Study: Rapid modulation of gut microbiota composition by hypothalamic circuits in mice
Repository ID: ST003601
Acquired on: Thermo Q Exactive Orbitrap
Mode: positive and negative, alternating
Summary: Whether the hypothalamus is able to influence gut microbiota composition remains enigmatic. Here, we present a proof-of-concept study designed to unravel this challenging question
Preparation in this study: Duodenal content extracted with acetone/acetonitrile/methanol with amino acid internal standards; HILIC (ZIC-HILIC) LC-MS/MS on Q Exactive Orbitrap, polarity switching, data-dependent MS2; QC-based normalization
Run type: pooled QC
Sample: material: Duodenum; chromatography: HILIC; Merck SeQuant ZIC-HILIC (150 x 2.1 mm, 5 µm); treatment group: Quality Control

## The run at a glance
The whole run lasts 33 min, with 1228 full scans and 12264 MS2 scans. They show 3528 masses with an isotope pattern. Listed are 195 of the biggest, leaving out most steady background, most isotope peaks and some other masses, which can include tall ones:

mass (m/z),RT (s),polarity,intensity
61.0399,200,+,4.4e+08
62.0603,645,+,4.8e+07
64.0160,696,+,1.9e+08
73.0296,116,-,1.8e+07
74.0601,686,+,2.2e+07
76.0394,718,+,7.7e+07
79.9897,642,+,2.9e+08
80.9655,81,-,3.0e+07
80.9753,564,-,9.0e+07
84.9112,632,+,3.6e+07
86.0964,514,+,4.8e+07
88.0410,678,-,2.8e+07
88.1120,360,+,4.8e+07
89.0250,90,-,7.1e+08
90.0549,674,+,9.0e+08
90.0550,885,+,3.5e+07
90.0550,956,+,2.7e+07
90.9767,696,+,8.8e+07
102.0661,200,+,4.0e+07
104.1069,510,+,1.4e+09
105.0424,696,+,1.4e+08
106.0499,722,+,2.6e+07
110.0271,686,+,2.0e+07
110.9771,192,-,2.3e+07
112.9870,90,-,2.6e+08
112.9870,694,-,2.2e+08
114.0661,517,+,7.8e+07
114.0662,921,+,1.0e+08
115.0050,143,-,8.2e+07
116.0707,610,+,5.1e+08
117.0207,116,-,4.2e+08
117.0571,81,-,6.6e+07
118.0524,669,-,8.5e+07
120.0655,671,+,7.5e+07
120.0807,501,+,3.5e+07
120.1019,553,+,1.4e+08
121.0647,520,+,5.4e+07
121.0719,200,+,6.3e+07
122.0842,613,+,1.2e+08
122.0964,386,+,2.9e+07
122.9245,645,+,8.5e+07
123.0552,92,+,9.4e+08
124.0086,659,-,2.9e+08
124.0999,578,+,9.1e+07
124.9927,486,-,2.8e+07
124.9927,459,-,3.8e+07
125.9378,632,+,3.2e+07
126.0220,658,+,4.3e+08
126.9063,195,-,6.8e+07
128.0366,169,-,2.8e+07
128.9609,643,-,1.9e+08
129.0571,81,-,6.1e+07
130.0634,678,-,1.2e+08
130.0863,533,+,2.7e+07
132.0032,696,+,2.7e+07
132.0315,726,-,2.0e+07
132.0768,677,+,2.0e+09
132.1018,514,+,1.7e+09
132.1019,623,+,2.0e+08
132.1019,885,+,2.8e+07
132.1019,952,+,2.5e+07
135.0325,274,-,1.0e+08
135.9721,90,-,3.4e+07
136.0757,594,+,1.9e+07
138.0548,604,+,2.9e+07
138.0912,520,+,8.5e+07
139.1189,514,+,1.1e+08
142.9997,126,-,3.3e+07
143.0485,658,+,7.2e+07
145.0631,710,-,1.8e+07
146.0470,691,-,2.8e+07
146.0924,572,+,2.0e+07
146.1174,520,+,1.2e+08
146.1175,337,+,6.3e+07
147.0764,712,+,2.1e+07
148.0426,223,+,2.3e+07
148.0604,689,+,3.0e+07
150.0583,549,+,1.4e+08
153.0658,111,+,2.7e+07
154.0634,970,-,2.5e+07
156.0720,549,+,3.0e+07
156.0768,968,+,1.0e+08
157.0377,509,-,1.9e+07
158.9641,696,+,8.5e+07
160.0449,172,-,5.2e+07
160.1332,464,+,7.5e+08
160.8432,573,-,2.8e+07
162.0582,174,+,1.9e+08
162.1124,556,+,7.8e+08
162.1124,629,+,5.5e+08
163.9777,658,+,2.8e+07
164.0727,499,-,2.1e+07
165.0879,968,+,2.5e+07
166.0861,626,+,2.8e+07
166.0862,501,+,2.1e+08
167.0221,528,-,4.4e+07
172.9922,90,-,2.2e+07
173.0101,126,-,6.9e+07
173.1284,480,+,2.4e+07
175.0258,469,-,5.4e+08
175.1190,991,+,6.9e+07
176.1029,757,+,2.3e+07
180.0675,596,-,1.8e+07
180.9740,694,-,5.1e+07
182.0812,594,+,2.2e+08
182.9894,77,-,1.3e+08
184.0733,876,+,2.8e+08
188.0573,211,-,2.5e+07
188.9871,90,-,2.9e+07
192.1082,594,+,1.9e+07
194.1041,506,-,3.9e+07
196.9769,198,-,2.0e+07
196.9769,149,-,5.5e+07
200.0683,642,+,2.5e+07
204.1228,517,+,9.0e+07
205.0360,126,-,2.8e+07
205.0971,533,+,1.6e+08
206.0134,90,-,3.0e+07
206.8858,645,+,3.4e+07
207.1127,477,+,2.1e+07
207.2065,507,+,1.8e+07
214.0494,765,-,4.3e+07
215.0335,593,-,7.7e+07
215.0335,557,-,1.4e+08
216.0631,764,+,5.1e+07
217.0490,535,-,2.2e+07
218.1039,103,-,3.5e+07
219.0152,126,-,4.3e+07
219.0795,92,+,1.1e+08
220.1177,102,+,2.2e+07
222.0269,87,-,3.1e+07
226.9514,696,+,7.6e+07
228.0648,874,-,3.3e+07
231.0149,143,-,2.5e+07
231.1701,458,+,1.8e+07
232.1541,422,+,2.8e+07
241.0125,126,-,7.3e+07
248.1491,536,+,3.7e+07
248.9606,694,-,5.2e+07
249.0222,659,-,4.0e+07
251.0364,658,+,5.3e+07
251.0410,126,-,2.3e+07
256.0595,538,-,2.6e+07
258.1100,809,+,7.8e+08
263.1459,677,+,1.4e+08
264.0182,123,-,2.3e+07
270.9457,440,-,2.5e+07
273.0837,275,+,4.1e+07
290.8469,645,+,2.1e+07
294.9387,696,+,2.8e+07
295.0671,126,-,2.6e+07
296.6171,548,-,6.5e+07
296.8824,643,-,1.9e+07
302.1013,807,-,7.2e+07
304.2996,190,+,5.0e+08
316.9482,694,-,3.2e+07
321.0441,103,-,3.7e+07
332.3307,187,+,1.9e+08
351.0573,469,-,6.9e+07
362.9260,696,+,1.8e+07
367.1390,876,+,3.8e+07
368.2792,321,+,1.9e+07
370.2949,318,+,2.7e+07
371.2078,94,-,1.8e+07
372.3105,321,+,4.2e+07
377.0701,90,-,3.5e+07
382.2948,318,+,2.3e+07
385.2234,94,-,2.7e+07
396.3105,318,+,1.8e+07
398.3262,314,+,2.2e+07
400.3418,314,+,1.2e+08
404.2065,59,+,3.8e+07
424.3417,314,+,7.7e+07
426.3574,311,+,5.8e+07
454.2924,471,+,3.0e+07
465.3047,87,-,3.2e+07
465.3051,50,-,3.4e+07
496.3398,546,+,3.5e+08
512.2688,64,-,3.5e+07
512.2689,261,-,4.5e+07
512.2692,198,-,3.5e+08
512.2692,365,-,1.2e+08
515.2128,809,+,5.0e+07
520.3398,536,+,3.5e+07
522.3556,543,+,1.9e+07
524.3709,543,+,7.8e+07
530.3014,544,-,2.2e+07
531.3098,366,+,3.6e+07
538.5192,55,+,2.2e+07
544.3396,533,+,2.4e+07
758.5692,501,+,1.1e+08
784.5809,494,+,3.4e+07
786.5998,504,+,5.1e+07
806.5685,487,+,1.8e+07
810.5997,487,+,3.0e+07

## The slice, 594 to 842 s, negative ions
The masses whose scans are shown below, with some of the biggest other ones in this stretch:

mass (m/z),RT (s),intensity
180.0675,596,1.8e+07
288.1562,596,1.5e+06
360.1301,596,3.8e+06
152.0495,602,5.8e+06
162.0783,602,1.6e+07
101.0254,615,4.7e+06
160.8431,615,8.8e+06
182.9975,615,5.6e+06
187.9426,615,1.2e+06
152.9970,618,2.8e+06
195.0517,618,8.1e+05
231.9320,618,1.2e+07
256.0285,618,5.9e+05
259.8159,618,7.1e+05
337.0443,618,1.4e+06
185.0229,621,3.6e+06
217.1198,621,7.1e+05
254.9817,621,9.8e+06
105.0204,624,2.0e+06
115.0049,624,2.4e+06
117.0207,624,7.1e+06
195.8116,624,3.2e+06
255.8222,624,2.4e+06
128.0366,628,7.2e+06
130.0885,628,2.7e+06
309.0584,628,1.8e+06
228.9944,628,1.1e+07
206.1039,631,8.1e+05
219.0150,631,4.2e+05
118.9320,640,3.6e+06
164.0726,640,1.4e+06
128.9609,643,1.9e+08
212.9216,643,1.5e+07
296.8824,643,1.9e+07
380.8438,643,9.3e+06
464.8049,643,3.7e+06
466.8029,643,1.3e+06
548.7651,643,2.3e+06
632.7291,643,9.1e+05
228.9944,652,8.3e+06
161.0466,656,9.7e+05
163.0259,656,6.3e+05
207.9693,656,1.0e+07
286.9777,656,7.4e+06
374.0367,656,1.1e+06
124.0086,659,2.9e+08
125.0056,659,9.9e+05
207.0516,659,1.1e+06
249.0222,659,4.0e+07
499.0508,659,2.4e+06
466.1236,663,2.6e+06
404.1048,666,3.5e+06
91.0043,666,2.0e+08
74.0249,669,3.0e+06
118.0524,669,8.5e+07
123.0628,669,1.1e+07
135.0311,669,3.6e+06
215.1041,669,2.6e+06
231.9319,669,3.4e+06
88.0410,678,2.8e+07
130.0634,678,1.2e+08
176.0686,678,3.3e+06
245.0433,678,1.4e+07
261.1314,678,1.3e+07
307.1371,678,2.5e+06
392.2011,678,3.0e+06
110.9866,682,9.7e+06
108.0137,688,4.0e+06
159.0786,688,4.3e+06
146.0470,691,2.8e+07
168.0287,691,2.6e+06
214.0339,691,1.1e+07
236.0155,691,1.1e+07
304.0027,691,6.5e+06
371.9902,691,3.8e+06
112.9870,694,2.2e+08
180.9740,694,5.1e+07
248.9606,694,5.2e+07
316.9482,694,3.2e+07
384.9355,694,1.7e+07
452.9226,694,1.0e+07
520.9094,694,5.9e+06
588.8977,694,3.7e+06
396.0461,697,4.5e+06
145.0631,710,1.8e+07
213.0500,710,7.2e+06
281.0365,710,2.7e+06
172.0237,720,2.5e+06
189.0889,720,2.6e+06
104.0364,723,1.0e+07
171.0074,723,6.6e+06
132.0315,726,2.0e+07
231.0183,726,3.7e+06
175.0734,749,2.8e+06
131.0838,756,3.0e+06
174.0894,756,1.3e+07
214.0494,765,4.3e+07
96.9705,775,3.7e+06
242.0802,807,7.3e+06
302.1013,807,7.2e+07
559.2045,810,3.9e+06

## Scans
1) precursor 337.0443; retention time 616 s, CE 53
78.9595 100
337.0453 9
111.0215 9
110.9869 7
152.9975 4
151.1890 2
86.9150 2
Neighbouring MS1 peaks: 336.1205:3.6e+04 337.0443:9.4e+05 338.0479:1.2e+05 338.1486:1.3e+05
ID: Ion C10H14N2O9P-, likely [M-H]- of C10H15N2O9P; structure open. Estimated probability 0.98. Class: Pyrimidine nucleotides.
Peaks:
m/z 78.9595 O3P-
m/z 111.0215 C2H8O3P-
m/z 337.0453 C10H14N2O9P- (precursor)
Structure candidates for C10H15N2O9P [M-H]-, most likely first:
COP(=O)(O)OCC1OC(n2ccc(=O)[nH]c2=O)C(O)C1O 0.48
COP(=O)(O)OC1C(CO)OC(n2ccc(=O)[nH]c2=O)C1O 0.03
something else 0.49

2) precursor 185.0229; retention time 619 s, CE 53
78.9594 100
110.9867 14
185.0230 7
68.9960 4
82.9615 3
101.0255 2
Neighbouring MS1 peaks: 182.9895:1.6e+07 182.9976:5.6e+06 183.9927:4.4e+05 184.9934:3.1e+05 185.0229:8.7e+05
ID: Reads as inorganic or metal-containing ion. Estimated probability 0.80.

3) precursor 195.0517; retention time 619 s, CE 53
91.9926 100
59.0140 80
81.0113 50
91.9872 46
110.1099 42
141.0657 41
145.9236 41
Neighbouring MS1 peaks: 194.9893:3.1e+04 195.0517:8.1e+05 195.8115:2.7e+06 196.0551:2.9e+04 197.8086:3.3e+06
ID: Ion formula probably C6H11O7-. This scan alone may not settle the call. Much of the strong signal is not assigned to this ion.

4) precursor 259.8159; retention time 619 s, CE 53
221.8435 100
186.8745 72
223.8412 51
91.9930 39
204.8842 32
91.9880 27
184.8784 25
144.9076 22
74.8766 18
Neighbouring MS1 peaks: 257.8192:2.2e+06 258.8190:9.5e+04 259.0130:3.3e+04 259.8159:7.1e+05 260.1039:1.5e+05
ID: Reads as inorganic or metal-containing ion. Estimated probability 0.80.

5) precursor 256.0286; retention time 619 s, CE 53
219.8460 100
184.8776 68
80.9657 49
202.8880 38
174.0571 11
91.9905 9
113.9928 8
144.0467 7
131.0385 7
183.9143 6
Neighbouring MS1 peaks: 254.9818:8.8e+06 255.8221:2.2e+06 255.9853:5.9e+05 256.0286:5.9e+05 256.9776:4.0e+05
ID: Reads as inorganic or metal-containing ion. Estimated probability 0.80. The spectrum may be mixed.

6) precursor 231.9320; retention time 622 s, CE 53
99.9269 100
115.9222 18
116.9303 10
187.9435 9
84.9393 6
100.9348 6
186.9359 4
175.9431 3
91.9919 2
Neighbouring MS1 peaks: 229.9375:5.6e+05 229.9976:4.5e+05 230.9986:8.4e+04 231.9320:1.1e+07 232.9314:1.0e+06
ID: Reads as inorganic or metal-containing ion. Estimated probability 0.80.

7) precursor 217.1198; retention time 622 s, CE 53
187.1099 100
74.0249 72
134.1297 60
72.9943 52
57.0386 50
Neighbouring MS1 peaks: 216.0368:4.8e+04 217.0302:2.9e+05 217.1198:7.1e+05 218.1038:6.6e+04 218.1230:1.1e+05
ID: Ion formula probably C9H17N2O4-. This scan alone may not settle the call. Estimated probability 0.71.
Peaks:
m/z 74.0249 C2H4NO2-
m/z 187.1099 C8H15N2O3- loss of CH2O

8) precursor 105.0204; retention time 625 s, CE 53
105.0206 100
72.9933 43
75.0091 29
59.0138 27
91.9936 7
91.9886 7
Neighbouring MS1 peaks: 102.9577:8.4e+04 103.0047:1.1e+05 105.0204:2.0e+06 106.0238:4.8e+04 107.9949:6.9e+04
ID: Precursor loses CH2O to 75.0091, CH4O to 72.9933. Low-mass fragments fit 75.0091 C2H3O3-, 72.9933 C2HO3-, 59.0138 C2H3O2-.

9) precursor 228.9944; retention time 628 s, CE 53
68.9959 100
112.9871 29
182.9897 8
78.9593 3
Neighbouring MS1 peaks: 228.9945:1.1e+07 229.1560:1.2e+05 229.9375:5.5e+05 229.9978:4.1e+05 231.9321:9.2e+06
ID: Ion formula probably C4H3F6O4-. Estimated probability 0.84.
Peaks:
m/z 68.9959 CF3-
m/z 182.9897 C3HF6O2- loss of CH2O2

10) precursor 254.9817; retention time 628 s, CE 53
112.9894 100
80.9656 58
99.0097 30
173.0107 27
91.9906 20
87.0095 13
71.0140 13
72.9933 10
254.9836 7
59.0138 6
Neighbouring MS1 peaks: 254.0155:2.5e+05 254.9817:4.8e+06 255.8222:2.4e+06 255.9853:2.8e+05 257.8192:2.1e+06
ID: Ion C6H7O9S-, likely [M-H]- of C6H8O9S; structure open. Estimated probability 0.72.
Peaks:
m/z 59.0138 C2H3O2-
m/z 71.0140 C3H3O2-
m/z 72.9933 C2HO3-
m/z 80.9656 HO3S-
m/z 87.0095 C3H3O3-
m/z 99.0097 C4H3O3-
m/z 254.9836 C6H7O9S- (precursor)
Structure candidates for C6H8O9S [M-H]-, most likely first:
ascorbic acid 2-sulfate, O=C1OC(C(O)CO)C(O)=C1OS(=O)(=O)O 0.21
Ascorbic acid 3-sulfate, O=C1OC(C(O)CO)C(OS(=O)(=O)O)=C1O 0.08
O=C1OC(C(O)CO)(S(=O)(=O)O)C(O)=C1O 0.05
something else 0.66

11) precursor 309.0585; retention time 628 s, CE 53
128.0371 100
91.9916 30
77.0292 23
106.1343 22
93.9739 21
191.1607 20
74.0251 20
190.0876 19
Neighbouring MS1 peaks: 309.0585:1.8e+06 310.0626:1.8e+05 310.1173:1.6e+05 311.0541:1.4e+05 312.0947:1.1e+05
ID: Ion C10H17N2O5S2-, likely [M-H]- of C10H18N2O5S2; structure open. Estimated probability 0.90. Class: Carboxylic acids and derivatives. This scan alone may not settle the call.
Peaks:
m/z 74.0251 C2H4NO2-
Structure candidates for C10H18N2O5S2 [M-H]-, most likely first:
CSCSCC(NC(=O)CCC(N)C(=O)O)C(=O)O (in silico) 0.14
CCSSCC(NC(=O)CCC(N)C(=O)O)C(=O)O (in silico) 0.04
something else 0.82

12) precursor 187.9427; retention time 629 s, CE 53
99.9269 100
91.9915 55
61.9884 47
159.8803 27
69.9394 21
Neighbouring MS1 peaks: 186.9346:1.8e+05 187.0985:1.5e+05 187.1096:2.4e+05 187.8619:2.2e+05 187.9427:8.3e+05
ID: Reads as inorganic or metal-containing ion. Estimated probability 0.80.

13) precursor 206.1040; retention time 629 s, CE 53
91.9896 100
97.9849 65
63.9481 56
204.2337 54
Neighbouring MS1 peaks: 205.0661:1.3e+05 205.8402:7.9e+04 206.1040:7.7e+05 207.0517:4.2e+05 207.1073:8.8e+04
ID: Ion formula probably C8H16NO5-. This scan alone may not settle the call. Much of the strong signal is not assigned to this ion.

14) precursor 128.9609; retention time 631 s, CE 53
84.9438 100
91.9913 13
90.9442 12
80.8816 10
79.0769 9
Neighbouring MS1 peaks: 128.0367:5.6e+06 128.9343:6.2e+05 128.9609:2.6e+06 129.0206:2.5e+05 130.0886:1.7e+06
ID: Reads as inorganic or metal-containing ion. This scan alone may not settle the call. Estimated probability 0.78.

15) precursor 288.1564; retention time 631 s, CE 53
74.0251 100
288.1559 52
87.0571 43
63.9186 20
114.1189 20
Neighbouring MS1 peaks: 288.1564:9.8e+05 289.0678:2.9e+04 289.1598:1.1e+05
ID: Ion C12H22N3O5-, likely [M-H]- of C12H23N3O5; structure open. Estimated probability 0.77.
Peaks:
m/z 74.0251 C2H4NO2-
m/z 87.0571 C3H7N2O-
m/z 288.1559 C12H22N3O5- (precursor)

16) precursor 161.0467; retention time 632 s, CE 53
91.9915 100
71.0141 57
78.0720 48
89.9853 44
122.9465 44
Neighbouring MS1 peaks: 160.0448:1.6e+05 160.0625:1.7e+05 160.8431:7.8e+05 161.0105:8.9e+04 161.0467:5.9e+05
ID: Ion formula probably C7H5N4O-. This ion alone may not settle the call. Much of the strong signal is not assigned to this ion. The spectrum may be mixed.

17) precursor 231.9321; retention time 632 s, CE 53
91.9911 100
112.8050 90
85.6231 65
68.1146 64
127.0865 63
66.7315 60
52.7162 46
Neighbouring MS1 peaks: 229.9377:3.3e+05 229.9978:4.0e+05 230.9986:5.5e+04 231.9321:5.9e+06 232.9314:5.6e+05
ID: Reads as inorganic or metal-containing ion. This scan alone may not settle the call. Estimated probability 0.78.

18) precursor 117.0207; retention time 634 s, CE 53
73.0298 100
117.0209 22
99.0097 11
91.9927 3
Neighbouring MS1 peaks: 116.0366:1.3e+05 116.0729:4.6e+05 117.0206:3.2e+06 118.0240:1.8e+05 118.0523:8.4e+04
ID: Ion formula probably C5HN4-. This ion alone may not settle the call.

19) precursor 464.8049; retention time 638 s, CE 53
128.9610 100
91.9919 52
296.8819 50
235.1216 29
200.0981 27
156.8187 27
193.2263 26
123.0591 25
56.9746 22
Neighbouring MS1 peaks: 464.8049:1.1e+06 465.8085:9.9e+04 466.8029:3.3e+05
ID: Reads as inorganic or metal-containing ion. This scan alone may not settle the call. Estimated probability 0.78.

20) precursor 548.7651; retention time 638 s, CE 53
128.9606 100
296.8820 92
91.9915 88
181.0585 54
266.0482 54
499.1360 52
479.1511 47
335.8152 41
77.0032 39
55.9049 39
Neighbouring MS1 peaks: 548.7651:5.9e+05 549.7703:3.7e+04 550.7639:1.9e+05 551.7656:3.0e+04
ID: Reads as inorganic or metal-containing ion. This scan alone may not settle the call. Estimated probability 0.78.

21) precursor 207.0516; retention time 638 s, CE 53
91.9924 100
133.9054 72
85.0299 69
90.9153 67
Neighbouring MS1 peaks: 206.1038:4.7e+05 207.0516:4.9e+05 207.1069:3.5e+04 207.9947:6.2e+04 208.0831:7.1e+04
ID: Ion formula probably C7H11O7-. This scan alone may not settle the call. Much of the strong signal is not assigned to this ion.

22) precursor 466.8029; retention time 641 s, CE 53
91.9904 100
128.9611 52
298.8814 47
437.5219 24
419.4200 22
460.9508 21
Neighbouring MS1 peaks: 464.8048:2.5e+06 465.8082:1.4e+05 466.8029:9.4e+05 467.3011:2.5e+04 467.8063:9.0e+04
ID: Reads as inorganic or metal-containing ion. Estimated probability 0.65.

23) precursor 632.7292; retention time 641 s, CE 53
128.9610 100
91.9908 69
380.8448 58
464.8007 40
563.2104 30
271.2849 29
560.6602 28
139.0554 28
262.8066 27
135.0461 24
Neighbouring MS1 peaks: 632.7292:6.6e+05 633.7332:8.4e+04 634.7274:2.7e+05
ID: Reads as inorganic or metal-containing ion. This scan alone may not settle the call. Estimated probability 0.78.

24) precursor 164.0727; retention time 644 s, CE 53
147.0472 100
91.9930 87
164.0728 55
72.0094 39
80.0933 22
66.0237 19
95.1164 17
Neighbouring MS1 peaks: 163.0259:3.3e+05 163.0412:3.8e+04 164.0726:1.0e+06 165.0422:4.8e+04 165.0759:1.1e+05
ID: Precursor loses NH3 to 147.0472. Low-mass fragments fit 72.0094 C2H2NO2-.

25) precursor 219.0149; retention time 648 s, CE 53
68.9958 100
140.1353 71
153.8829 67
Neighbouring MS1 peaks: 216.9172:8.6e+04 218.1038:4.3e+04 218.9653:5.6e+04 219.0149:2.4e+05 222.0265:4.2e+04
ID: Reads as inorganic or metal-containing ion. This scan alone may not settle the call. Estimated probability 0.78.

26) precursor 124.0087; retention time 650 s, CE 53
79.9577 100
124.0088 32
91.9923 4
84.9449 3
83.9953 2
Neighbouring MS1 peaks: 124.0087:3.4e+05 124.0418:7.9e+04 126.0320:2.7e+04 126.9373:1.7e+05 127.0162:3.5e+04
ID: Reads as inorganic or metal-containing ion. Estimated probability 0.65.

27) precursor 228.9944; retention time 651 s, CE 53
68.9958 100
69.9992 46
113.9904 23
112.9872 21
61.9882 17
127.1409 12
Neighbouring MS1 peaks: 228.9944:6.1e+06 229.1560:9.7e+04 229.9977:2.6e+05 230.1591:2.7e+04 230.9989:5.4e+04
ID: Ion formula probably C4H3F6O4-. This scan alone may not settle the call.

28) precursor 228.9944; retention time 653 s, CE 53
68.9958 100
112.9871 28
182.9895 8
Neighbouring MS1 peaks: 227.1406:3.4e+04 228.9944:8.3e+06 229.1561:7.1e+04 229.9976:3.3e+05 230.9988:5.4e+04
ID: Ion formula probably C4H3F6O4-. Estimated probability 0.84.
Peaks:
m/z 68.9958 CF3-
m/z 182.9895 C3HF6O2- loss of CH2O2

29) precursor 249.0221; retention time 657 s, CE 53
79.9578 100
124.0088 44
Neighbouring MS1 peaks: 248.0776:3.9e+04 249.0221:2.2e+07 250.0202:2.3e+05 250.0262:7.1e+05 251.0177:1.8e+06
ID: Likely calcium adduct ion: CaC12H7N3O-. Estimated probability 0.71.

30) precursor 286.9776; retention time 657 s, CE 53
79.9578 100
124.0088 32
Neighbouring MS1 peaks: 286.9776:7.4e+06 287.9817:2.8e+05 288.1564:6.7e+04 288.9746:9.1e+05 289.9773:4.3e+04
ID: Reads as inorganic or metal-containing ion. This scan alone may not settle the call. Estimated probability 0.78.

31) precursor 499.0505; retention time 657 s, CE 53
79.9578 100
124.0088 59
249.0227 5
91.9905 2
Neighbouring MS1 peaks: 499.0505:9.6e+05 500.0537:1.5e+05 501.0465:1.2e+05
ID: Tentative formulas, best first: C17H24O11PS2- 0.12.

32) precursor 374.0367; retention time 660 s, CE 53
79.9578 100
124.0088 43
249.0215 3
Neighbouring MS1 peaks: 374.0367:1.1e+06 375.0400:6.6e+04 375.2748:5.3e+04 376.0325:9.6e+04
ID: Tentative formulas, best first: C17H13ClN3O3S- 0.37.

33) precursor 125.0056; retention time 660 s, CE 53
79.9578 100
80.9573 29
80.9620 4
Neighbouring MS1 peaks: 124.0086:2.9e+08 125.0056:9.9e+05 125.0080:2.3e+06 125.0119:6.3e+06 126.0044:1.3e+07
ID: Reads as inorganic or metal-containing ion. Estimated probability 0.80. The spectrum may be mixed.

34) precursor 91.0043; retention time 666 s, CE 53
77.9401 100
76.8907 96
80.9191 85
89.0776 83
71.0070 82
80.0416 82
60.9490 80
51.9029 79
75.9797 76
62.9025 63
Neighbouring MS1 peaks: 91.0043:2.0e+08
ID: Reads as inorganic or metal-containing ion. Estimated probability 0.65.

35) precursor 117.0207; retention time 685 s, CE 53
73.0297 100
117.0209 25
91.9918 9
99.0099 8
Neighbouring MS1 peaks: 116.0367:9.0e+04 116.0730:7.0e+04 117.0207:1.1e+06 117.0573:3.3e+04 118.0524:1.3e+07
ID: Ion formula probably C5HN4-. This ion alone may not settle the call.

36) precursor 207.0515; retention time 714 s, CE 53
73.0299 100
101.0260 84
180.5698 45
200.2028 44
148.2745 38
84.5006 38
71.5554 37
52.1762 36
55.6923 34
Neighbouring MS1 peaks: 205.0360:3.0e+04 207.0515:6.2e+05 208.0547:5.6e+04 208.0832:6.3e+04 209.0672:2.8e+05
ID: The ion is C7H11O7-. This scan alone may not settle the call. Much of the strong signal is not assigned to this ion.

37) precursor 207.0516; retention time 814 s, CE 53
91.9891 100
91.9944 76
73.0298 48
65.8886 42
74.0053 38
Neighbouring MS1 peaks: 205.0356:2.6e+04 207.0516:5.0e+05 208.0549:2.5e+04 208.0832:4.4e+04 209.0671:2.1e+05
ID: The ion is C7H11O7-. This scan alone may not settle the call. Much of the strong signal is not assigned to this ion.

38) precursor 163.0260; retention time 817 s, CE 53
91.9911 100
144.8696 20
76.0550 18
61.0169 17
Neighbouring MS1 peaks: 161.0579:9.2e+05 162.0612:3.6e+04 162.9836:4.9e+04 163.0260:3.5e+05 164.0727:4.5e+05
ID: Ion formula probably C6H3N4O2-. Estimated probability 0.52.

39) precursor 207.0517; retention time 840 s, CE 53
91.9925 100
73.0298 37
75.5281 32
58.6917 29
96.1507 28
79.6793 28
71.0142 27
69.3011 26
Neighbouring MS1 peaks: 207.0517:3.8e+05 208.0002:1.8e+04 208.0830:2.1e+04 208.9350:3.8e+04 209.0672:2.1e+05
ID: The ion is C7H11O7-. This scan alone may not settle the call. Much of the strong signal is not assigned to this ion.

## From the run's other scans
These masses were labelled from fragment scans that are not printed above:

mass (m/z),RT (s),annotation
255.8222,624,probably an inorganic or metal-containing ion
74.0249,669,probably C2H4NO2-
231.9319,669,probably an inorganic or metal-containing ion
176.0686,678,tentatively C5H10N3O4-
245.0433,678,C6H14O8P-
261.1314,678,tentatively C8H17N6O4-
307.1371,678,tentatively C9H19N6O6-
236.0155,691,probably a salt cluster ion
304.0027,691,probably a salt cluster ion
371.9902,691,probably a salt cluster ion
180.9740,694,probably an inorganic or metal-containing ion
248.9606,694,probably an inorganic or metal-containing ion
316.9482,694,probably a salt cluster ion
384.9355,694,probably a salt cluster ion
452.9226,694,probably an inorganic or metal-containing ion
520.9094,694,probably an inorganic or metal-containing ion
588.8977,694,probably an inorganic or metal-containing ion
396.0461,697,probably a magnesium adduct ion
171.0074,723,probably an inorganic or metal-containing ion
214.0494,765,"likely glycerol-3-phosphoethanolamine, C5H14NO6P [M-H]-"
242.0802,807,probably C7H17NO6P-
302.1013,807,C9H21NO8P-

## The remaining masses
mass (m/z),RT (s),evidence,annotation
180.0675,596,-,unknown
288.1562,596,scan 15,probably C12H23N3O5 [M-H]-
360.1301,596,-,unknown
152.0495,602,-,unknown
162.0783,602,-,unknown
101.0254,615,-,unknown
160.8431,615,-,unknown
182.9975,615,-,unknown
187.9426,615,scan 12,probably an inorganic or metal-containing ion
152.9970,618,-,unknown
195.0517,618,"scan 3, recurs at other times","tentatively C6H11O7- (the spectrum may be mixed) (perhaps background, or a peak's tail)"
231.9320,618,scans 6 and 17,probably an inorganic or metal-containing ion
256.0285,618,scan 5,probably an inorganic or metal-containing ion
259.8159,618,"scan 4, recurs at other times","probably an inorganic or metal-containing ion (perhaps background, or a peak's tail)"
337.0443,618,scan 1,probably C10H15N2O9P [M-H]-
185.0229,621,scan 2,probably an inorganic or metal-containing ion
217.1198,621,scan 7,tentatively C9H17N2O4-
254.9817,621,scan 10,probably C6H8O9S [M-H]-
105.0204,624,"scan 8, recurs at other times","unknown (perhaps background, or a peak's tail)"
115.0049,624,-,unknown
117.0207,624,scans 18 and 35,tentatively C5HN4-
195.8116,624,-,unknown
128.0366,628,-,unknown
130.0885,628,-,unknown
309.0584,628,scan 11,probably C10H18N2O5S2 [M-H]-
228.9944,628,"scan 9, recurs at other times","tentatively C4H3F6O4- (perhaps background, or a peak's tail)"
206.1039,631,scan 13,tentatively C8H16NO5- (the spectrum may be mixed)
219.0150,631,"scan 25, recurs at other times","probably an inorganic or metal-containing ion (perhaps background, or a peak's tail)"
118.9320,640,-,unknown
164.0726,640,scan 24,unknown
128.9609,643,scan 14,probably an inorganic or metal-containing ion
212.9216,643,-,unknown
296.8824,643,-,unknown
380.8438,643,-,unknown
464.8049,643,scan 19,probably an inorganic or metal-containing ion
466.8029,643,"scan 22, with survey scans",probably an isotope peak of 464.8049
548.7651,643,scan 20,probably an inorganic or metal-containing ion
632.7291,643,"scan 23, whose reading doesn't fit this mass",unknown
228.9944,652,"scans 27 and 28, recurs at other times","tentatively C4H3F6O4- (perhaps background, or a peak's tail)"
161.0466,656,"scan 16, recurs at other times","tentatively C7H5N4O- (the spectrum may be mixed) (perhaps background, or a peak's tail)"
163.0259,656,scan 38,tentatively C6H3N4O2-
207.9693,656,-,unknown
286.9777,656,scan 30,probably an inorganic or metal-containing ion
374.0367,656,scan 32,unknown
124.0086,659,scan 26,probably an inorganic or metal-containing ion
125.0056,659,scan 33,probably an inorganic or metal-containing ion
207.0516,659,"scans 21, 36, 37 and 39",tentatively C7H11O7- (the spectrum may be mixed)
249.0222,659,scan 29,probably a calcium adduct ion
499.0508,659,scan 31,unknown
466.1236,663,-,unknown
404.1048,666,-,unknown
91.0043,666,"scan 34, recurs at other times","probably an inorganic or metal-containing ion (perhaps background, or a peak's tail)"
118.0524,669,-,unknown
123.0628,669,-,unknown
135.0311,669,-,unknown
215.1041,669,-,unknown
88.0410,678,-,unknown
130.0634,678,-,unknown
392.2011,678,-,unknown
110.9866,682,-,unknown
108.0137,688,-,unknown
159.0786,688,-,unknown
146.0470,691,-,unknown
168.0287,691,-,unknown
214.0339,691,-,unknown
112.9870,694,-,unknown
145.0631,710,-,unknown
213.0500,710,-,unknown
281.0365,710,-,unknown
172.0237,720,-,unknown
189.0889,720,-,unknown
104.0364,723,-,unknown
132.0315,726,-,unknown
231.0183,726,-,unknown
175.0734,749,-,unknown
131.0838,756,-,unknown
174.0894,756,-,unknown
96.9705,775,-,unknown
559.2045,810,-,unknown